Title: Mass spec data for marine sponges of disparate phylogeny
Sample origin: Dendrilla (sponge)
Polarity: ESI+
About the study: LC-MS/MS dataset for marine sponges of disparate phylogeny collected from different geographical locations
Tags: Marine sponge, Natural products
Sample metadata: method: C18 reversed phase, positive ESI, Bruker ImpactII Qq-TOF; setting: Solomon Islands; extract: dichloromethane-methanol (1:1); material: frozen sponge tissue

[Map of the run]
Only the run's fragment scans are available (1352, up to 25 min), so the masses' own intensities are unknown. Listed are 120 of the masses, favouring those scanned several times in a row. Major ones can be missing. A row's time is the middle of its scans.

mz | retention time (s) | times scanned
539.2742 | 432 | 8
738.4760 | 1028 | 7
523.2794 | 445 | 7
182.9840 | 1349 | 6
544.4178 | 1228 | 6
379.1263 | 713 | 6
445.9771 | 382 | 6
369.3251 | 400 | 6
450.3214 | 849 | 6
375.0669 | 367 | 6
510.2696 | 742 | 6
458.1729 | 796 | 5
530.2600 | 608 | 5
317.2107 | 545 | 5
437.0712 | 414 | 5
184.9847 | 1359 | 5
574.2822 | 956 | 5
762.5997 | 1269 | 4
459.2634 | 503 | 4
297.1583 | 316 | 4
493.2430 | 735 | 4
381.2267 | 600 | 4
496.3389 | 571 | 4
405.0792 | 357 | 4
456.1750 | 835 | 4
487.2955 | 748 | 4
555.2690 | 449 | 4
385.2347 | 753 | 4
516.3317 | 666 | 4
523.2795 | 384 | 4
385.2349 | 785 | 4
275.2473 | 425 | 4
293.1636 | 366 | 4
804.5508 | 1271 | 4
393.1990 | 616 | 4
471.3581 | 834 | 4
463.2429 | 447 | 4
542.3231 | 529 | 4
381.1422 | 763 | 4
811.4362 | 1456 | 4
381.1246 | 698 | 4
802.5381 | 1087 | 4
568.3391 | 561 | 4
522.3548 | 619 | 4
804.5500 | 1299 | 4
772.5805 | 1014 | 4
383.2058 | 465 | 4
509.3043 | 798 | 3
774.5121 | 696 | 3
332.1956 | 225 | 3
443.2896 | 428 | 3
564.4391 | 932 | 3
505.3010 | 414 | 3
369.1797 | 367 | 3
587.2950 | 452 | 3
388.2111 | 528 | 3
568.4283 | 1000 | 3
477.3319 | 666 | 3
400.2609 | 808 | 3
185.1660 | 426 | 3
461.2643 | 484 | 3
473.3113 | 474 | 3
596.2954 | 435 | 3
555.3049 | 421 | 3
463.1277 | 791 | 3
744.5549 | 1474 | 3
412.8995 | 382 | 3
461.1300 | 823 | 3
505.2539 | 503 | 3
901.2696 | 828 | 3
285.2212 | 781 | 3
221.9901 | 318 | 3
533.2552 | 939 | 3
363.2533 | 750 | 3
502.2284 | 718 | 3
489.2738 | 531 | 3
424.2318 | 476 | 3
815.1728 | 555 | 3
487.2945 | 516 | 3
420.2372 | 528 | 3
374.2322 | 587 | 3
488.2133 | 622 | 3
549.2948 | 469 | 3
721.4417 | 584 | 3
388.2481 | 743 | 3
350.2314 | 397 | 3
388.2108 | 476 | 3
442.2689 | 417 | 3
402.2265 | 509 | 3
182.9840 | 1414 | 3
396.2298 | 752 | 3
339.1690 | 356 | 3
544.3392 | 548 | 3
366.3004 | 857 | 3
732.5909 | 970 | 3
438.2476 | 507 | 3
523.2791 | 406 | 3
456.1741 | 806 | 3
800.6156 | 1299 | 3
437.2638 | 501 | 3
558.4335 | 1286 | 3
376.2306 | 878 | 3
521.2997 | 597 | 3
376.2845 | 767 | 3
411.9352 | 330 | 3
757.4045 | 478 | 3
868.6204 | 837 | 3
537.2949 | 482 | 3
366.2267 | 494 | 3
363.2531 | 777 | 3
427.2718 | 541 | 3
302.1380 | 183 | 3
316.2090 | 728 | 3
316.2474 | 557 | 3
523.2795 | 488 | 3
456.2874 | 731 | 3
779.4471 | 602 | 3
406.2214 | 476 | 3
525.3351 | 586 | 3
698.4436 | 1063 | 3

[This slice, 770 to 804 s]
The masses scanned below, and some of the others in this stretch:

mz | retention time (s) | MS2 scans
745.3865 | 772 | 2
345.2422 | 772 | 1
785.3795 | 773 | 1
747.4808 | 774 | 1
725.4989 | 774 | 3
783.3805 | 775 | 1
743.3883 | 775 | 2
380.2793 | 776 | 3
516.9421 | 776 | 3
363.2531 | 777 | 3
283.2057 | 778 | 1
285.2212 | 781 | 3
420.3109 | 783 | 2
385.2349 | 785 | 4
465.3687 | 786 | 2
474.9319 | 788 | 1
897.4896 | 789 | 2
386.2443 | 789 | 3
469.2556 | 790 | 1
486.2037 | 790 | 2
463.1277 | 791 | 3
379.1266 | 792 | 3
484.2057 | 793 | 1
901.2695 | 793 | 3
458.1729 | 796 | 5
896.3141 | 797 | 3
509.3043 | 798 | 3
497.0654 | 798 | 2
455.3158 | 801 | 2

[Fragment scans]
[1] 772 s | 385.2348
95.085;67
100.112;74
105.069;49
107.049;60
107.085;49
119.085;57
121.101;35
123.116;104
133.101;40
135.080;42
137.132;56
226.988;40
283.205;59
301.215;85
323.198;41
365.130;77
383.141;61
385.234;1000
Ion C22H34NaO4+, likely [M+Na]+ of C22H34O4; structure open. Estimated probability 0.96.
Peak formulas, by exact mass:
  m/z 385.234 C22H34NaO4+ precursor
  m/z 137.132 C10H17+
  m/z 135.080 C9H11O+
  m/z 133.101 C10H13+
  m/z 123.116 C9H15+
  m/z 121.101 C9H13+
  m/z 119.085 C9H11+
  m/z 107.085 C8H11+
  m/z 107.049 C7H7O+
  m/z 105.069 C8H9+
  m/z 95.085 C7H11+

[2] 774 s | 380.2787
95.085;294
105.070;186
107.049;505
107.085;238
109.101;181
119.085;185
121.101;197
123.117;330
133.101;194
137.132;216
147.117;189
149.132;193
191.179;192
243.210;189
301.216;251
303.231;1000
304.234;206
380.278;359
Ion C22H38NO4+, likely [M+NH4]+ of C22H34O4; structure open. Estimated probability 0.97.
Peak formulas, by exact mass:
  m/z 380.278 C22H38NO4+ precursor
  m/z 303.231 C20H31O2+ loss of C2H7NO2
  m/z 301.216 C20H29O2+
  m/z 243.210 C18H27+ loss of C4H11NO4
  m/z 191.179 C14H23+ loss of C8H15NO4
  m/z 149.132 C11H17+
  m/z 147.117 C11H15+
  m/z 137.132 C10H17+
  m/z 133.101 C10H13+
  m/z 123.117 C9H15+
  m/z 121.101 C9H13+
  m/z 119.085 C9H11+
  m/z 109.101 C8H13+
  m/z 107.085 C8H11+
  m/z 107.049 C7H7O+
  m/z 105.070 C8H9+
  m/z 95.085 C7H11+

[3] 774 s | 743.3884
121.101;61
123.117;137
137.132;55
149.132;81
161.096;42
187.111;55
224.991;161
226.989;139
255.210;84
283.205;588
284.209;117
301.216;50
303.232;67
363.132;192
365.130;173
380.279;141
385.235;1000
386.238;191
Small ions: 149.132 C11H17+, 137.132 C10H17+, 123.117 C9H15+, 121.101 C9H13+. Formula: undetermined. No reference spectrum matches.

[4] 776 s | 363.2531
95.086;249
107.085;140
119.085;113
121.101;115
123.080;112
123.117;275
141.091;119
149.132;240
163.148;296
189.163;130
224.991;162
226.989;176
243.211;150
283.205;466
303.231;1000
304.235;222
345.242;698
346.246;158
Elutes with scan 2, and the two masses fit one molecule, C22H34O4, as [M+NH4]+ there and [M+H]+ here. The ion is then C22H35O4+.
Peak formulas, by exact mass:
  m/z 345.242 C22H33O3+ loss of H2O
  m/z 303.231 C20H31O2+ loss of C2H4O2
  m/z 283.205 C20H27O+
  m/z 243.211 C18H27+ loss of C4H8O4
  m/z 189.163 C14H21+ loss of C8H14O4
  m/z 163.148 C12H19+
  m/z 149.132 C11H17+
  m/z 141.091 C8H13O2+
  m/z 123.117 C9H15+
  m/z 123.080 C8H11O+
  m/z 121.101 C9H13+
  m/z 119.085 C9H11+
  m/z 107.085 C8H11+
  m/z 95.086 C7H11+

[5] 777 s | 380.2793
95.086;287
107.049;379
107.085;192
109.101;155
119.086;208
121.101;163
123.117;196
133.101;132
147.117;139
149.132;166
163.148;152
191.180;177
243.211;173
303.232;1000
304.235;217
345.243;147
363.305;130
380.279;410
Ion C22H38NO4+, likely [M+NH4]+ of C22H34O4; structure open. Estimated probability 0.99.
Peak formulas, by exact mass:
  m/z 380.279 C22H38NO4+ precursor
  m/z 345.243 C22H33O3+ loss of H2O + NH3
  m/z 303.232 C20H31O2+ loss of C2H7NO2
  m/z 243.211 C18H27+ loss of C4H11NO4
  m/z 191.180 C14H23+ loss of C8H15NO4
  m/z 163.148 C12H19+
  m/z 149.132 C11H17+
  m/z 147.117 C11H15+
  m/z 133.101 C10H13+
  m/z 123.117 C9H15+
  m/z 121.101 C9H13+
  m/z 119.086 C9H11+
  m/z 109.101 C8H13+
  m/z 107.085 C8H11+
  m/z 107.049 C7H7O+
  m/z 95.086 C7H11+

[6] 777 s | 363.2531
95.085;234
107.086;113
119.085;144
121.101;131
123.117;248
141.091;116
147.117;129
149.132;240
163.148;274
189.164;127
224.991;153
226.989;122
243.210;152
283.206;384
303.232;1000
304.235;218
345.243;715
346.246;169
Elutes with scan 2, and the two masses fit one molecule, C22H34O4, as [M+NH4]+ there and [M+H]+ here. So this ion is probably C22H35O4+.
Peak formulas, by exact mass:
  m/z 345.243 C22H33O3+ loss of H2O
  m/z 303.232 C20H31O2+ loss of C2H4O2
  m/z 283.206 C20H27O+
  m/z 243.210 C18H27+ loss of C4H8O4
  m/z 189.164 C14H21+ loss of C8H14O4
  m/z 163.148 C12H19+
  m/z 149.132 C11H17+
  m/z 147.117 C11H15+
  m/z 141.091 C8H13O2+
  m/z 123.117 C9H15+
  m/z 121.101 C9H13+
  m/z 119.085 C9H11+
  m/z 107.086 C8H11+
  m/z 95.085 C7H11+

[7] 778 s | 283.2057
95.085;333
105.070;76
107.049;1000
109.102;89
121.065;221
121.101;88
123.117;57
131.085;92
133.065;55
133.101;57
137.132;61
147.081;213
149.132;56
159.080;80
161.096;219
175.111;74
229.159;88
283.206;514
The ion is C20H27O+. Estimated probability 1.00.
Peak formulas, by exact mass:
  m/z 283.206 C20H27O+ precursor
  m/z 229.159 C16H21O+ loss of C4H6
  m/z 175.111 C12H15O+ loss of C8H12
  m/z 161.096 C11H13O+ loss of C9H14
  m/z 159.080 C11H11O+ loss of C9H16
  m/z 149.132 C11H17+ loss of C9H10O
  m/z 147.081 C10H11O+ loss of C10H16
  m/z 137.132 C10H17+ loss of C10H10O
  m/z 133.101 C10H13+ loss of C10H14O
  m/z 133.065 C9H9O+ loss of C11H18
  m/z 131.085 C10H11+ loss of C10H16O
  m/z 123.117 C9H15+ loss of C11H12O
  m/z 121.101 C9H13+ loss of C11H14O
  m/z 121.065 C8H9O+ loss of C12H18
  m/z 109.102 C8H13+ loss of C12H14O
  m/z 107.049 C7H7O+ loss of C13H20
  m/z 105.070 C8H9+ loss of C12H18O
  m/z 95.085 C7H11+ loss of C13H16O

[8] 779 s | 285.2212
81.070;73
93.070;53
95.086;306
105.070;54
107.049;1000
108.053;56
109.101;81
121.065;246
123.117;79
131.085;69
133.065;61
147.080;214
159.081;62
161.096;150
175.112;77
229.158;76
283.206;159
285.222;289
The ion is C20H29O+. Estimated probability 1.00.
Peak formulas, by exact mass:
  m/z 285.222 C20H29O+ precursor
  m/z 229.158 C16H21O+ loss of C4H8
  m/z 175.112 C12H15O+ loss of C8H14
  m/z 161.096 C11H13O+ loss of C9H16
  m/z 159.081 C11H11O+ loss of C9H18
  m/z 147.080 C10H11O+ loss of C10H18
  m/z 133.065 C9H9O+ loss of C11H20
  m/z 131.085 C10H11+ loss of C10H18O
  m/z 123.117 C9H15+ loss of C11H14O
  m/z 121.065 C8H9O+ loss of C12H20
  m/z 109.101 C8H13+ loss of C12H16O
  m/z 107.049 C7H7O+ loss of C13H22
  m/z 105.070 C8H9+ loss of C12H20O
  m/z 95.086 C7H11+ loss of C13H18O
  m/z 93.070 C7H9+ loss of C13H20O
  m/z 81.070 C6H9+

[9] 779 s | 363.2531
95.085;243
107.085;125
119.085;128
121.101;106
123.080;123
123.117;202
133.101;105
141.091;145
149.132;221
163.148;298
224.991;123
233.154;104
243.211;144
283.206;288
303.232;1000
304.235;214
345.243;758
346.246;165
Elutes with scan 2, and the two masses fit one molecule, C22H34O4, as [M+NH4]+ there and [M+H]+ here. So this ion is probably C22H35O4+.
Peak formulas, by exact mass:
  m/z 345.243 C22H33O3+ loss of H2O
  m/z 303.232 C20H31O2+ loss of C2H4O2
  m/z 283.206 C20H27O+
  m/z 243.211 C18H27+ loss of C4H8O4
  m/z 233.154 C15H21O2+ loss of C7H14O2
  m/z 163.148 C12H19+
  m/z 149.132 C11H17+
  m/z 141.091 C8H13O2+
  m/z 133.101 C10H13+
  m/z 123.117 C9H15+
  m/z 123.080 C8H11O+
  m/z 121.101 C9H13+
  m/z 119.085 C9H11+
  m/z 107.085 C8H11+
  m/z 95.085 C7H11+

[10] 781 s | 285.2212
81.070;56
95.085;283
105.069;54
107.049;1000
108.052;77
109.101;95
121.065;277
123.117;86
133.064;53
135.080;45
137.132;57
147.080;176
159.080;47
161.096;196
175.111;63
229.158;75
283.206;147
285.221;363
The ion is C20H29O+. Estimated probability 1.00.
Peak formulas, by exact mass:
  m/z 285.221 C20H29O+ precursor
  m/z 229.158 C16H21O+ loss of C4H8
  m/z 175.111 C12H15O+ loss of C8H14
  m/z 161.096 C11H13O+ loss of C9H16
  m/z 159.080 C11H11O+ loss of C9H18
  m/z 147.080 C10H11O+ loss of C10H18
  m/z 137.132 C10H17+ loss of C10H12O
  m/z 135.080 C9H11O+ loss of C11H18
  m/z 133.064 C9H9O+ loss of C11H20
  m/z 123.117 C9H15+ loss of C11H14O
  m/z 121.065 C8H9O+ loss of C12H20
  m/z 109.101 C8H13+ loss of C12H16O
  m/z 107.049 C7H7O+ loss of C13H22
  m/z 105.069 C8H9+ loss of C12H20O
  m/z 95.085 C7H11+ loss of C13H18O
  m/z 81.070 C6H9+

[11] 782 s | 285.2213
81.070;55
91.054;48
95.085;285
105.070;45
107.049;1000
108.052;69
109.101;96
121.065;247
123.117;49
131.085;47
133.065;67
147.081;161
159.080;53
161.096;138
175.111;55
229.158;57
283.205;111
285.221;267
The ion is C20H29O+. Estimated probability 1.00.
Peak formulas, by exact mass:
  m/z 285.221 C20H29O+ precursor
  m/z 229.158 C16H21O+ loss of C4H8
  m/z 175.111 C12H15O+ loss of C8H14
  m/z 161.096 C11H13O+ loss of C9H16
  m/z 159.080 C11H11O+ loss of C9H18
  m/z 147.081 C10H11O+ loss of C10H18
  m/z 133.065 C9H9O+ loss of C11H20
  m/z 131.085 C10H11+ loss of C10H18O
  m/z 123.117 C9H15+ loss of C11H14O
  m/z 121.065 C8H9O+ loss of C12H20
  m/z 109.101 C8H13+ loss of C12H16O
  m/z 107.049 C7H7O+ loss of C13H22
  m/z 105.070 C8H9+ loss of C12H20O
  m/z 95.085 C7H11+ loss of C13H18O
  m/z 91.054 C7H7+ loss of C13H22O
  m/z 81.070 C6H9+

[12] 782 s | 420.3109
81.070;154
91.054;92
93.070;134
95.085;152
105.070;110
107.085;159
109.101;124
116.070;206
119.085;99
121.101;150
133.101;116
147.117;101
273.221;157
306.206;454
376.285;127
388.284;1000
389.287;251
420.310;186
Ion C25H42NO4+, likely [M+H]+ of C25H41NO4; structure open. Estimated probability 0.76.
Peak formulas, by exact mass:
  m/z 420.310 C25H42NO4+ precursor
  m/z 388.284 C24H38NO3+ loss of CH4O
  m/z 376.285 C23H38NO3+ loss of C2H4O
  m/z 306.206 C18H28NO3+ loss of C7H14O
  m/z 273.221 C19H29O+ loss of C6H13NO3
  m/z 147.117 C11H15+
  m/z 133.101 C10H13+
  m/z 121.101 C9H13+
  m/z 119.085 C9H11+
  m/z 116.070 C5H10NO2+
  m/z 109.101 C8H13+
  m/z 107.085 C8H11+
  m/z 105.070 C8H9+
  m/z 95.085 C7H11+
  m/z 93.070 C7H9+
  m/z 91.054 C7H7+
  m/z 81.070 C6H9+

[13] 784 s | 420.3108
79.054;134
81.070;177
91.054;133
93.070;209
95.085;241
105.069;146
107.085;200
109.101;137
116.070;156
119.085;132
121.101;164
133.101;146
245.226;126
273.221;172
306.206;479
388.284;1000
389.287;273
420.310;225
Ion C25H42NO4+, likely [M+H]+ of C25H41NO4; structure open. Estimated probability 0.76.
Peak formulas, by exact mass:
  m/z 420.310 C25H42NO4+ precursor
  m/z 388.284 C24H38NO3+ loss of CH4O
  m/z 306.206 C18H28NO3+ loss of C7H14O
  m/z 273.221 C19H29O+ loss of C6H13NO3
  m/z 245.226 C18H29+ loss of C7H13NO4
  m/z 133.101 C10H13+
  m/z 121.101 C9H13+
  m/z 119.085 C9H11+
  m/z 116.070 C5H10NO2+
  m/z 109.101 C8H13+
  m/z 107.085 C8H11+
  m/z 105.069 C8H9+
  m/z 95.085 C7H11+
  m/z 93.070 C7H9+
  m/z 91.054 C7H7+
  m/z 81.070 C6H9+
  m/z 79.054 C6H7+

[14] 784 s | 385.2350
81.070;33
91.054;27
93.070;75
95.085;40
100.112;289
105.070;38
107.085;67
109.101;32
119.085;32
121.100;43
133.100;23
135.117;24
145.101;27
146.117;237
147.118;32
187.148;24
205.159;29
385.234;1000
Best ion formula, uncertain: C22H34NaO4+. A better scan would help confirm this.

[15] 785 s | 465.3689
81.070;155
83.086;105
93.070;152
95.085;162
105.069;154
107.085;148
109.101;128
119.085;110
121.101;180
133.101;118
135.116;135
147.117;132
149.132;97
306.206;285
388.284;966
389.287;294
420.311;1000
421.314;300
Losses from the precursor: C2H7N to 420.311. Small ions: 149.132 C11H17+, 147.117 C11H15+, 133.101 C10H13+, 121.101 C9H13+, 109.101 C8H13+, 107.085 C8H11+, 105.069 C8H9+, 95.085 C7H11+, 93.070 C7H9+, 83.086 C6H11+, 81.070 C6H9+. Formula candidates: C27H49N2O4+ 0.49. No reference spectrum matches.

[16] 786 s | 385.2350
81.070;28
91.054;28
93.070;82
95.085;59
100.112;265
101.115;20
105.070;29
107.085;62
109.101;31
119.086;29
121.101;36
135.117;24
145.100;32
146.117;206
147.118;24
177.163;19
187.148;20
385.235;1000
Best ion formula, uncertain: C22H34NaO4+. Another ion of the same compound would help confirm this.

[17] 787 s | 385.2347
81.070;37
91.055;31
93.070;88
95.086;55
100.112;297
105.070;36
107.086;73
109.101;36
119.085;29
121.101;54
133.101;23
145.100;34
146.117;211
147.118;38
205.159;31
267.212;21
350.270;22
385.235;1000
Best ion formula, uncertain: C22H34NaO4+. Another ion of the same compound would help confirm this.

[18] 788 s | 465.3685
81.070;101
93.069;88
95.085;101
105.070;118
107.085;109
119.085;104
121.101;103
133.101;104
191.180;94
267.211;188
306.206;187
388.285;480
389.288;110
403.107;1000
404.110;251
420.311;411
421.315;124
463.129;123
Losses from the precursor: C2H7N to 420.311. Small ions: 133.101 C10H13+, 121.101 C9H13+, 119.085 C9H11+, 107.085 C8H11+, 105.070 C8H9+, 95.085 C7H11+, 93.069 C7H9+, 81.070 C6H9+. Formula: undetermined. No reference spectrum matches.

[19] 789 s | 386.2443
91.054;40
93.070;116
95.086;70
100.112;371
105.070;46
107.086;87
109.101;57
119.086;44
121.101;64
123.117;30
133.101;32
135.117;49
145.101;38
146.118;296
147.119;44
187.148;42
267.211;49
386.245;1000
Small ions: 145.101 C11H13+, 135.117 C10H15+, 133.101 C10H13+, 123.117 C9H15+, 121.101 C9H13+, 119.086 C9H11+, 109.101 C8H13+, 107.086 C8H11+, 105.070 C8H9+, 100.112 C6H14N+, 95.086 C7H11+, 93.070 C7H9+, 91.054 C7H7+. Formula candidates: C22H32N3O3+ 0.23. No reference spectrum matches.

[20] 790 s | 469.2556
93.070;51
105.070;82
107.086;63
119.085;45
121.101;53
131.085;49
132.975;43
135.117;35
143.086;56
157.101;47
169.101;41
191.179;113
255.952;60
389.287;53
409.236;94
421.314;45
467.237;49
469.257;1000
Ion C26H38NaO6+, likely [M+Na]+ of C26H38O6; structure open. Estimated probability 0.98.
Peak formulas, by exact mass:
  m/z 469.257 C26H38NaO6+ precursor
  m/z 191.179 C14H23+
  m/z 169.101 C13H13+
  m/z 157.101 C12H13+
  m/z 143.086 C11H11+
  m/z 135.117 C10H15+
  m/z 131.085 C10H11+
  m/z 121.101 C9H13+
  m/z 119.085 C9H11+
  m/z 107.086 C8H11+
  m/z 105.070 C8H9+
  m/z 93.070 C7H9+

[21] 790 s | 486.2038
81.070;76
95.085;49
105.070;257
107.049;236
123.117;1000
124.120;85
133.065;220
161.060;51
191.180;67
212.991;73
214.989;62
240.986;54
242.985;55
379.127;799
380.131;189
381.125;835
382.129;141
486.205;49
Small ions: 123.117 C9H15+, 105.070 C8H9+, 81.070 C6H9+. Formula: undetermined. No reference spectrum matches.

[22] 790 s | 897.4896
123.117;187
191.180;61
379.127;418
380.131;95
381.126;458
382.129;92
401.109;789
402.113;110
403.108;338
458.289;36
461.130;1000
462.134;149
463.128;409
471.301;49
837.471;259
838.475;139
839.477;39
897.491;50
Losses from the precursor: C2H4O2 to 837.471. Small ions: 123.117 C9H15+. Formula: undetermined. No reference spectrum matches.

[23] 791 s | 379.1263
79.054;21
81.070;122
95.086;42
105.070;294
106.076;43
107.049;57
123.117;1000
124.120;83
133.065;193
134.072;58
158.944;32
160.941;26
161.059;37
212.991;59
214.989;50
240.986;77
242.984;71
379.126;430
Small ions: 123.117 C9H15+, 105.070 C8H9+, 81.070 C6H9+. Formula: undetermined. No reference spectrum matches.

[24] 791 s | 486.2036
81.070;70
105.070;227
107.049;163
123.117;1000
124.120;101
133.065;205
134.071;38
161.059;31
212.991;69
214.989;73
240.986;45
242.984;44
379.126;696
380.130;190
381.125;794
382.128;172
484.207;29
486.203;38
Small ions: 123.117 C9H15+, 105.070 C8H9+, 81.070 C6H9+. Formula: undetermined. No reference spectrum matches.

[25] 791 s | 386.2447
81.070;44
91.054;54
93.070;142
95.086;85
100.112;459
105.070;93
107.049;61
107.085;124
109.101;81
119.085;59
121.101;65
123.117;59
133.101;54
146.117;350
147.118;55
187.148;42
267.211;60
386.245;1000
Small ions: 133.101 C10H13+, 123.117 C9H15+, 121.101 C9H13+, 119.085 C9H11+, 109.101 C8H13+, 107.085 C8H11+, 105.070 C8H9+, 100.112 C6H14N+, 95.086 C7H11+, 93.070 C7H9+, 91.054 C7H7+, 81.070 C6H9+. Formula candidates: C20H37NO4P+ 0.16. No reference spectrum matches.

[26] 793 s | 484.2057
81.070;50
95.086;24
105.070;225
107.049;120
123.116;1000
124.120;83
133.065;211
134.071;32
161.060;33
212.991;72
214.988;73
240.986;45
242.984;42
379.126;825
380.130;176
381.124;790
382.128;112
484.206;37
Small ions: 123.116 C9H15+, 105.070 C8H9+. Formula: undetermined. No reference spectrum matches.

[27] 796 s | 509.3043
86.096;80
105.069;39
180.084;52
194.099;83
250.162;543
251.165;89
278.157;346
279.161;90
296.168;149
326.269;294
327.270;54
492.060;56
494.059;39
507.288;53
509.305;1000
Small ions: 86.096 C5H12N+. Formula candidates: C27H45N2O5S+ 0.22. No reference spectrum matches.

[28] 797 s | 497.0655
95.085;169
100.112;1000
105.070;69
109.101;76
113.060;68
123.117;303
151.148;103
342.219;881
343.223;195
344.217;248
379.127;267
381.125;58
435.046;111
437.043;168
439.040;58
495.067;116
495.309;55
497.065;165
Losses from the precursor: C2H4O2 to 437.043. Small ions: 151.148 C11H19+, 123.117 C9H15+, 109.101 C8H13+, 105.070 C8H9+, 100.112 C6H14N+, 95.085 C7H11+. Formula: undetermined. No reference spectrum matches.

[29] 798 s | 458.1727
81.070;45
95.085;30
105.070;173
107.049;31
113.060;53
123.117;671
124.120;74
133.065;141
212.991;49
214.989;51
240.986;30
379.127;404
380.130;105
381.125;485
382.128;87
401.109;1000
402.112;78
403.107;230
Small ions: 123.117 C9H15+, 105.070 C8H9+. Formula: undetermined. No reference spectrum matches.

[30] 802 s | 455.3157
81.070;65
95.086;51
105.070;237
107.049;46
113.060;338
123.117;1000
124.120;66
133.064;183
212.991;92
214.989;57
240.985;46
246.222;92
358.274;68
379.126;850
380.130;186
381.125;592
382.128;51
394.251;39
Best ion formula, uncertain: C29H43O4+. Estimated probability 0.63.
Peak formulas, by exact mass:
  m/z 133.064 C9H9O+
  m/z 123.117 C9H15+
  m/z 113.060 C6H9O2+
  m/z 107.049 C7H7O+
  m/z 105.070 C8H9+
  m/z 95.086 C7H11+
  m/z 81.070 C6H9+

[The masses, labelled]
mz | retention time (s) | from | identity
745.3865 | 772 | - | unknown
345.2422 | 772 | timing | probably [M+H-H2O]+ of the molecule that gives 380.2793 (C22H34O4)
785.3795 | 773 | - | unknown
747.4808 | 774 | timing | probably [2M+Na]+ of the molecule that gives 380.2793 (C22H34O4)
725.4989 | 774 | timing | probably [2M+H]+ of the molecule that gives 380.2793 (C22H34O4)
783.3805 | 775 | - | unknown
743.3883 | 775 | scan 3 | unknown
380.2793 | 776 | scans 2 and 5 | probably C22H34O4 [M+NH4]+
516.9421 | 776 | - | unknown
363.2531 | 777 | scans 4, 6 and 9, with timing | probably [M+H]+ of the molecule that gives 380.2793 (C22H34O4)
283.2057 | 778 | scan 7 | C20H27O+
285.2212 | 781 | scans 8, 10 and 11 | C20H29O+
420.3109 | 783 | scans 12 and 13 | probably C25H41NO4 [M+H]+
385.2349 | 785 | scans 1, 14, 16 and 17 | probably C22H34O4 [M+Na]+
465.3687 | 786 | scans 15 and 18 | unknown
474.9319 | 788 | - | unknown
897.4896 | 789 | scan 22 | unknown
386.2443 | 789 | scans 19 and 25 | unknown
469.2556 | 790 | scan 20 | probably C26H38O6 [M+Na]+
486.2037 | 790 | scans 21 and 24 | unknown
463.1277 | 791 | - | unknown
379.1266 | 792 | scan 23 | unknown
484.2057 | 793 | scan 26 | unknown
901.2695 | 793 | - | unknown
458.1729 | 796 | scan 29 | unknown
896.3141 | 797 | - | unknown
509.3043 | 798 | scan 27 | unknown
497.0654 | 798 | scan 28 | unknown
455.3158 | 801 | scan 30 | tentatively C29H43O4+

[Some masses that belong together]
- At 776 s, 5 masses probably come from one molecule, C22H34O4: 380.2793 [M+NH4]+, 363.2531 [M+H]+, 345.2422 [M+H-H2O]+, 725.4989 [2M+H]+ and 747.4808 [2M+Na]+.